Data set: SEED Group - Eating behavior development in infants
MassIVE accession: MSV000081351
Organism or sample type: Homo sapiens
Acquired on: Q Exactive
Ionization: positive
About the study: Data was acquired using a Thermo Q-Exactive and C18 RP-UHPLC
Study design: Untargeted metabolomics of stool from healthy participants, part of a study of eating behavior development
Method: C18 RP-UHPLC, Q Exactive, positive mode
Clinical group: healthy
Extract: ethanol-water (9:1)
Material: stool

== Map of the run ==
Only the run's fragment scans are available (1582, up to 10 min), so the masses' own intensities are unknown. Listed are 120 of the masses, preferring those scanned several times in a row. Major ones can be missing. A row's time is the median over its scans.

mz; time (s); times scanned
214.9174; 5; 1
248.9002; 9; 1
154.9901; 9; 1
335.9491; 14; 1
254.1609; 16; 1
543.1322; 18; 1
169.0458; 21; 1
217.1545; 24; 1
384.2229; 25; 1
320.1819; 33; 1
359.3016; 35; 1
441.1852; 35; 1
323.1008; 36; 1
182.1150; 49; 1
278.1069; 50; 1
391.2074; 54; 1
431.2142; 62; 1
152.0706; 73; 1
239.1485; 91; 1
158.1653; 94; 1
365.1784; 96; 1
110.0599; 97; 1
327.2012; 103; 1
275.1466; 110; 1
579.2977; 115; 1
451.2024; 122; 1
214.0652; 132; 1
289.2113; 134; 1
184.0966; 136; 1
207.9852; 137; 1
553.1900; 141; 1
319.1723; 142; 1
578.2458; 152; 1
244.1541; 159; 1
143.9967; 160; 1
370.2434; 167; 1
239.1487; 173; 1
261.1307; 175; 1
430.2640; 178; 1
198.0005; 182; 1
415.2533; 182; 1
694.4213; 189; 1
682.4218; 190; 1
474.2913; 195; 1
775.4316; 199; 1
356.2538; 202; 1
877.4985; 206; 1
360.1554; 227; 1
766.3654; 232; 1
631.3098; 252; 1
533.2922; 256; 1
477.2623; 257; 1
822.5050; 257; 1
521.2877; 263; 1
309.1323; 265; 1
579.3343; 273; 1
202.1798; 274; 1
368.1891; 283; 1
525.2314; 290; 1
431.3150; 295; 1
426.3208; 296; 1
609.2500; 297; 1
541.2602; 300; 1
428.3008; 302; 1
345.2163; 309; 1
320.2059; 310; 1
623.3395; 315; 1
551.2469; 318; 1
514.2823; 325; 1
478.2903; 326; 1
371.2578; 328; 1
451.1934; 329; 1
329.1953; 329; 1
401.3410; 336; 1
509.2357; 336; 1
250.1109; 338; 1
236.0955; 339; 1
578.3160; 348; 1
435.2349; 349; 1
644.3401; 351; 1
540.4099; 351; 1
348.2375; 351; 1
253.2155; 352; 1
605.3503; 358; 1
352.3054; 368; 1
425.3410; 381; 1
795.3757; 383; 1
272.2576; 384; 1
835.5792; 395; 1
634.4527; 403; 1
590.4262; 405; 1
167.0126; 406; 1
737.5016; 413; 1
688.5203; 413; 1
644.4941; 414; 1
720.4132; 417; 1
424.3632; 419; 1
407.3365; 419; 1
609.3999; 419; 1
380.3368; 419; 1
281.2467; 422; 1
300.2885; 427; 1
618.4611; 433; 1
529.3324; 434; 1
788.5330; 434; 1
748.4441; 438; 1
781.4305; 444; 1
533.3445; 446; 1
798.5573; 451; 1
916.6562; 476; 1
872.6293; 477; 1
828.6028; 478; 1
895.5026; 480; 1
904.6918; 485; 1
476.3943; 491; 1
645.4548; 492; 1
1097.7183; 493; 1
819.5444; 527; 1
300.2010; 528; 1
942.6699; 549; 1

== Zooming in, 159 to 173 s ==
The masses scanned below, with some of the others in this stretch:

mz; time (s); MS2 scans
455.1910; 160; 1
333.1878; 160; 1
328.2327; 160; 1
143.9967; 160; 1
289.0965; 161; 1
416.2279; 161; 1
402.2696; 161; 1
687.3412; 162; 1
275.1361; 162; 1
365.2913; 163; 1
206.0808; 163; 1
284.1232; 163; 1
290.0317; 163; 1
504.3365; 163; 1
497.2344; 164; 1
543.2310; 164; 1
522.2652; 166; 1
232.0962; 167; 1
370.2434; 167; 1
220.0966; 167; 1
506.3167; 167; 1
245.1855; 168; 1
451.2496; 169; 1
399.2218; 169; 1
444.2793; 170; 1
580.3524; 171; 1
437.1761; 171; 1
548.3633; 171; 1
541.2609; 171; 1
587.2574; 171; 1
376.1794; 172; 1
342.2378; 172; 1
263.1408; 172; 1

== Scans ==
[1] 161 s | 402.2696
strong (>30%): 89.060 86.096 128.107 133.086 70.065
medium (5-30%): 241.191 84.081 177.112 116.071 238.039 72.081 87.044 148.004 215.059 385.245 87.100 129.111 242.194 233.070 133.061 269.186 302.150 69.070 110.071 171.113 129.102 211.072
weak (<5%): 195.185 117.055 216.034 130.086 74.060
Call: Ion formula C17H40NO9+; adduct and structure open. Confidence 0.93. Likely class: Organooxygen compounds. This scan alone may not settle the call.
Peak formulas, by exact mass:
- 385.245 C17H37O9+ (loss of NH3)
- 177.112 C8H17O4+
- 117.055 C5H9O3+
- 89.060 C4H9O2+
- 87.044 C4H7O2+
- 69.070 C5H9+

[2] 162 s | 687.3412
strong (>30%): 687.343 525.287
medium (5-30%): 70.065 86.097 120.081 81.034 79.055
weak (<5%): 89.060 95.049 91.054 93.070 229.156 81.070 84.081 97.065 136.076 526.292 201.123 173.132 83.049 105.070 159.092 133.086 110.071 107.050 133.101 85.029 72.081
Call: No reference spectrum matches. No formula scored well. Neutral losses: C6H10O5 to 525.287. Low-mass fragments fit 173.132 C13H17+, 136.076 C8H10NO+, 120.081 C8H10N+, 105.070 C8H9+, 93.070 C7H9+, 91.054 C7H7+, 89.060 C4H9O2+, 86.097 C5H12N+, 84.081 C5H10N+, 83.049 C5H7O+, 81.070 C6H9+, 81.034 C5H5O+, 79.055 C6H7+, 70.065 C4H8N+. Possible markers: 120.081 (phenylalanine immonium), 86.097 (leucine or isoleucine immonium), 70.065 (proline immonium).

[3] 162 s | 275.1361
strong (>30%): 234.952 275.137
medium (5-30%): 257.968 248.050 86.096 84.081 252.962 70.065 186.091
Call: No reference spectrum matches. No formula scored well. Low-mass fragments fit 86.096 C5H12N+, 84.081 C5H10N+, 70.065 C4H8N+.

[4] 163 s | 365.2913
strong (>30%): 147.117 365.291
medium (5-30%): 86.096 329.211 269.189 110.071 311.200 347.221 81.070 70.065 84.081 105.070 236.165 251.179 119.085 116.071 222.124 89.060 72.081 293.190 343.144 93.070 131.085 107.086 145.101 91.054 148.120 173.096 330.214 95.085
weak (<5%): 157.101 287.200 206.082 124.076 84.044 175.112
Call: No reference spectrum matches. No formula scored well. Low-mass fragments fit 147.117 C11H15+, 145.101 C11H13+, 131.085 C10H11+, 119.085 C9H11+, 116.071 C5H10NO2+, 107.086 C8H11+, 105.070 C8H9+, 95.085 C7H11+, 93.070 C7H9+, 91.054 C7H7+, 89.060 C4H9O2+, 86.096 C5H12N+, 84.081 C5H10N+, 81.070 C6H9+, 72.081 C4H10N+, 70.065 C4H8N+. Possible markers: 86.096 (leucine or isoleucine immonium), 84.081 (lysine or pipecolate immonium), 70.065 (proline immonium).

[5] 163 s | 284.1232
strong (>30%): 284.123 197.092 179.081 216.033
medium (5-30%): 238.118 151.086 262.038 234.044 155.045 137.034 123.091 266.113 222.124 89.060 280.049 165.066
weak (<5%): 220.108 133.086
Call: Ion C12H18N3O5+, likely [M+H]+ of C12H17N3O5; structure open. Confidence 0.95. Likely class: Carboxylic acids and derivatives.
Peak formulas, by exact mass:
- 284.123 precursor
- 266.113 C12H16N3O4+ (loss of H2O)
- 238.118 C11H16N3O3+ (loss of CH2O2)
- 222.124 C11H16N3O2+ (loss of CH2O3)
- 220.108 C11H14N3O2+ (loss of CH2O2 + H2O)
- 197.092 C9H13N2O3+ (loss of C3H5NO2)
- 179.081 C9H11N2O2+
- 165.066 C8H9N2O2+
- 155.045 C6H7N2O3+
- 151.086 C8H11N2O+
- 137.034 C6H5N2O2+
- 123.091 C7H11N2+
- 89.060 C4H9O2+

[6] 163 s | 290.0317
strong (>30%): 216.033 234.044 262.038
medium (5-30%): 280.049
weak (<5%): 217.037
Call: Reads as calcium adduct ion (CaC12H12NO5+). Confidence 0.55.

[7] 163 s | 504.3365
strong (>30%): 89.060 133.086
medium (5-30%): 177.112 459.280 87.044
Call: Tentatively CCOCCOCCOCCOCCOCCOCCOCCOCCOCCOCCO (C22H46O11, [M+NH4]+). Confidence 0.64. Likely class: Organooxygen compounds.
Peak formulas, by exact mass:
- 459.280 C20H43O11+ (loss of C2H7N)
- 177.112 C8H17O4+
- 89.060 C4H9O2+
- 87.044 C4H7O2+
Chance of each structure for C22H46O11 [M+NH4]+:
- CCOCCOCCOCCOCCOCCOCCOCCOCCOCCOCCO (64%)
- OCCOCCOCCOCCOCCCCOCCOCCOCCOCCOCCO (3%)
- other (33%)

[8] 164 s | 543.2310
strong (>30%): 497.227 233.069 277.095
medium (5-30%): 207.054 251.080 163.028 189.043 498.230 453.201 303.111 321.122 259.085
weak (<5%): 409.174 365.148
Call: Best ion formula, uncertain: C26H36N2NaO9+. Another ion of the same compound would help confirm this. Confidence 0.68.
Peak formulas, by exact mass:
- 497.227 C25H34N2NaO7+ (loss of CH2O2)
- 365.148 C19H22N2NaO4+
- 321.122 C17H18N2NaO3+
- 303.111 C17H16N2NaO2+
- 277.095 C15H14N2NaO2+
- 259.085 C15H12N2NaO+
- 233.069 C13H10N2NaO+
- 207.054 C11H8N2NaO+
- 189.043 C11H6N2Na+

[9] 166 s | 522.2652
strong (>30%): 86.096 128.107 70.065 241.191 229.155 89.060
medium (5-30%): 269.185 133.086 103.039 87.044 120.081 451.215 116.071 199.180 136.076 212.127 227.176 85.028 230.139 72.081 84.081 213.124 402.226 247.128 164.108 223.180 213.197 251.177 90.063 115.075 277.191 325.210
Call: Ion C22H40N3O11+, likely [M+H]+ of C22H39N3O11; structure open. Confidence 0.87.
Peak formulas, by exact mass:
- 277.191 C16H25N2O2+
- 269.185 C14H25N2O3+
- 247.128 C10H19N2O5+
- 241.191 C13H25N2O2+
- 230.139 C11H20NO4+
- 229.155 C11H21N2O3+
- 227.176 C12H23N2O2+
- 223.180 C13H23N2O+
- 213.197 C12H25N2O+
- 213.124 C10H17N2O3+
- 212.127 C11H18NO3+
- 199.180 C11H23N2O+
- 164.108 C10H14NO+
- 136.076 C8H10NO+
- 128.107 C7H14NO+
- 120.081 C8H10N+
- 116.071 C5H10NO2+
- 115.075 C6H11O2+
- 103.039 C4H7O3+
- 89.060 C4H9O2+
- 87.044 C4H7O2+
- 86.096 C5H12N+
- 85.028 C4H5O2+
- 84.081 C5H10N+
- 72.081 C4H10N+
- 70.065 C4H8N+

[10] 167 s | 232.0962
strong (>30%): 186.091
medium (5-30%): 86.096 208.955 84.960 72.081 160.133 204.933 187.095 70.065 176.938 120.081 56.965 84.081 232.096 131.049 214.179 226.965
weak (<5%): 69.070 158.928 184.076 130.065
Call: Ion formula C13H14NO3+; adduct and structure open. Confidence 0.98.
Peak formulas, by exact mass:
- 232.096 precursor
- 186.091 C12H12NO+ (loss of CH2O2)
- 184.076 C12H10NO+ (loss of CH4O2)
- 131.049 C9H7O+
- 130.065 C9H8N+
- 120.081 C8H10N+
- 84.081 C5H10N+
- 70.065 C4H8N+
- 69.070 C5H9+
Chance of each structure for C13H13NO3 [M+H]+:
- O=C(O)C(Cc1ccccc1)N1CC=CC1=O (in silico) (14%)
- 2-(furan-2-ylamino)-3-phenylpropanoic acid, O=C(O)C(Cc1ccccc1)Nc1ccco1 (10%)
- other (76%)

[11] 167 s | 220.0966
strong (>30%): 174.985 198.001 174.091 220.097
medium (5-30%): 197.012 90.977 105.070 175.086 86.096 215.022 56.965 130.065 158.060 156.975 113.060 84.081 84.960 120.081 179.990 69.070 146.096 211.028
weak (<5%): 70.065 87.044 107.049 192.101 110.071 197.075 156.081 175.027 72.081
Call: Best ion formula, uncertain: C12H14NO3+. This scan alone may not settle the call. Much of the strong signal is not assigned to this ion.

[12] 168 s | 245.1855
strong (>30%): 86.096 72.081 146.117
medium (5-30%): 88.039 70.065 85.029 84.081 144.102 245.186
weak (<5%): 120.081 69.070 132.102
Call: Ion C12H25N2O3+, likely [M+H]+ of C12H24N2O3; structure open. Confidence 0.94. Likely class: Carboxylic acids and derivatives.
Peak formulas, by exact mass:
- 245.186 precursor
- 146.117 C7H16NO2+ (loss of C5H9NO)
- 144.102 C7H14NO2+
- 132.102 C6H14NO2+
- 120.081 C8H10N+
- 88.039 C3H6NO2+
- 86.096 C5H12N+
- 85.029 C4H5O2+
- 84.081 C5H10N+
- 72.081 C4H10N+
- 70.065 C4H8N+
- 69.070 C5H9+

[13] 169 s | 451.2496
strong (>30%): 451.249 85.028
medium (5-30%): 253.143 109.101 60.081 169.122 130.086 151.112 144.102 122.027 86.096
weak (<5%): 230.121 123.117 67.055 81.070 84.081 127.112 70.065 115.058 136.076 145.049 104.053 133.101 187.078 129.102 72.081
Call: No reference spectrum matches. No formula scored well. Low-mass fragments fit 127.112 C8H15O+, 123.117 C9H15+, 109.101 C8H13+, 86.096 C5H12N+, 85.028 C4H5O2+, 84.081 C5H10N+, 81.070 C6H9+, 70.065 C4H8N+, 67.055 C5H7+, 60.081 C3H10N+. Possible markers: 85.028 (the acylcarnitine marker).

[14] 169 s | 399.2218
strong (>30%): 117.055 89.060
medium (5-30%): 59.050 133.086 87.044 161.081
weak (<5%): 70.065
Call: Tentatively COC(=O)COCCOCCOCCOCCOCCOCCOCCO (C17H34O10, [M+H]+). Confidence 0.59. Likely class: Carboxylic acids and derivatives.
Peak formulas, by exact mass:
- 161.081 C7H13O4+
- 117.055 C5H9O3+
- 89.060 C4H9O2+
- 87.044 C4H7O2+
- 59.050 C3H7O+
Chance of each structure for C17H34O10 [M+H]+:
- COC(=O)COCCOCCOCCOCCOCCOCCOCCO (59%)
- O=C(O)CCOCCOCCOCCOCCOCCOCCOCCO (5%)
- other (36%)

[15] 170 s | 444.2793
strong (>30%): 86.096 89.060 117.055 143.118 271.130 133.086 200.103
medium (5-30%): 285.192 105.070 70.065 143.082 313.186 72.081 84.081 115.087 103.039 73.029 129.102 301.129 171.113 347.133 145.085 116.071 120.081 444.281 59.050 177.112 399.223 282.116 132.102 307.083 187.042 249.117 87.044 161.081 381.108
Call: Best ion formula, uncertain: C19H42NO10+. This scan alone may not settle the call. Confidence 0.74.
Peak formulas, by exact mass:
- 444.281 precursor
- 399.223 C17H35O10+ (loss of C2H7N)
- 313.186 C13H29O8+
- 177.112 C8H17O4+
- 161.081 C7H13O4+
- 145.085 C7H13O3+
- 117.055 C5H9O3+
- 105.070 C8H9+
- 103.039 C4H7O3+
- 89.060 C4H9O2+
- 87.044 C4H7O2+
- 73.029 C3H5O2+
- 59.050 C3H7O+

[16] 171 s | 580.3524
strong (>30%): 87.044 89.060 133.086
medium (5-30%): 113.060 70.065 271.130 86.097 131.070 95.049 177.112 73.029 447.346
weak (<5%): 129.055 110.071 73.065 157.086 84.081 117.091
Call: Best ion formula, uncertain: C24H54NO14+. Confidence 0.66. Likely class: Organooxygen compounds.
Peak formulas, by exact mass:
- 177.112 C8H17O4+
- 157.086 C8H13O3+
- 131.070 C6H11O3+
- 129.055 C6H9O3+
- 117.091 C6H13O2+
- 113.060 C6H9O2+
- 95.049 C6H7O+
- 89.060 C4H9O2+
- 87.044 C4H7O2+
- 73.065 C4H9O+
- 73.029 C3H5O2+
Chance of each structure for C24H50O14 [M+NH4]+:
- OCCOCCOCCOCCOCCOCCOCCOCCOCCOCCOCCOCCOO (20%)
- OCCOCCOCCOCCOCCOCCOOCCOCCOCCOCCOCCOCCO (4%)
- other (76%)

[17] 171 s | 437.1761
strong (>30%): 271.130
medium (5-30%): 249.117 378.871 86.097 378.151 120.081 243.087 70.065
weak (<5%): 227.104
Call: Comes out with scan 14, and the two masses fit one molecule, C17H34O10, as [M+H]+ there and [M+K]+ here. Without that clue: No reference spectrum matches. Tentative formulas, best first: C17H29N2O11+ 0.26. Low-mass fragments fit 120.081 C8H10N+, 86.097 C5H12N+, 70.065 C4H8N+.

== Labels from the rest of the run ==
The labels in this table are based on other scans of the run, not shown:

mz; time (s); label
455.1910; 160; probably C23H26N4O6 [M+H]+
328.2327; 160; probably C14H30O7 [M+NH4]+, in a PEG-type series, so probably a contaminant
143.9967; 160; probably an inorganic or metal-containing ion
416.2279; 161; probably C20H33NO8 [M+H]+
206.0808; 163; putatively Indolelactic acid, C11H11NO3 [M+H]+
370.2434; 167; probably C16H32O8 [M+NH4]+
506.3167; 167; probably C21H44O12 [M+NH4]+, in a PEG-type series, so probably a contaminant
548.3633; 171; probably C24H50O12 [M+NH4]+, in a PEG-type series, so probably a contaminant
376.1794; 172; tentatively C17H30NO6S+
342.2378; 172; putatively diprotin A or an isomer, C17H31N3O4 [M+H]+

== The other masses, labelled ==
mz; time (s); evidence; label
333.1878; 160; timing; probably [M+Na]+ of the molecule that gives 328.2327 (C14H30O7), in a PEG-type series, so probably a contaminant
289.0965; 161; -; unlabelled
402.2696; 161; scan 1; probably C17H40NO9+
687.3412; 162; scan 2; unlabelled
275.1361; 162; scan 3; unlabelled
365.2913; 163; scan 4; unlabelled
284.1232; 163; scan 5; probably C12H17N3O5 [M+H]+
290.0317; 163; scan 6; probably a calcium adduct ion
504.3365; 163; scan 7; tentatively CCOCCOCCOCCOCCOCCOCCOCCOCCOCCOCCO, C22H46O11 [M+NH4]+, usually a lab contaminant
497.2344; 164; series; probably a PEG-type polymer or detergent, one of a series 44.026 Da apart in neutral mass
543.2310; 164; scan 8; tentatively C26H36N2NaO9+
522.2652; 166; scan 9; probably C22H39N3O11 [M+H]+
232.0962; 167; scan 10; C13H14NO3+
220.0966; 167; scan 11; tentatively C12H14NO3+ (the spectrum may be mixed)
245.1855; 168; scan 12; probably C12H24N2O3 [M+H]+
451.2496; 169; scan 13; unlabelled
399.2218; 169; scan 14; tentatively COC(=O)COCCOCCOCCOCCOCCOCCOCCO, C17H34O10 [M+H]+, usually a lab contaminant
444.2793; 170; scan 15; tentatively C19H42NO10+
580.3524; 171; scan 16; tentatively C24H54NO14+
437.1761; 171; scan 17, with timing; probably [M+K]+ of the molecule that gives 399.2218 (tentatively COC(=O)COCCOCCOCCOCCOCCOCCOCCO), usually a lab contaminant
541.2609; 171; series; probably a PEG-type polymer or detergent, one of a series 44.026 Da apart in neutral mass
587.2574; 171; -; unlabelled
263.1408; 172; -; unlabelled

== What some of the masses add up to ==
- At 160 s, 2 masses probably come from one molecule, C14H30O7, in a PEG-type series, so probably a contaminant: 328.2327 [M+NH4]+ and 333.1878 [M+Na]+.
- At 169 s, 2 masses probably come from one molecule, tentatively COC(=O)COCCOCCOCCOCCOCCOCCOCCO (C17H34O10), usually a lab contaminant: 399.2218 [M+H]+ and 437.1761 [M+K]+.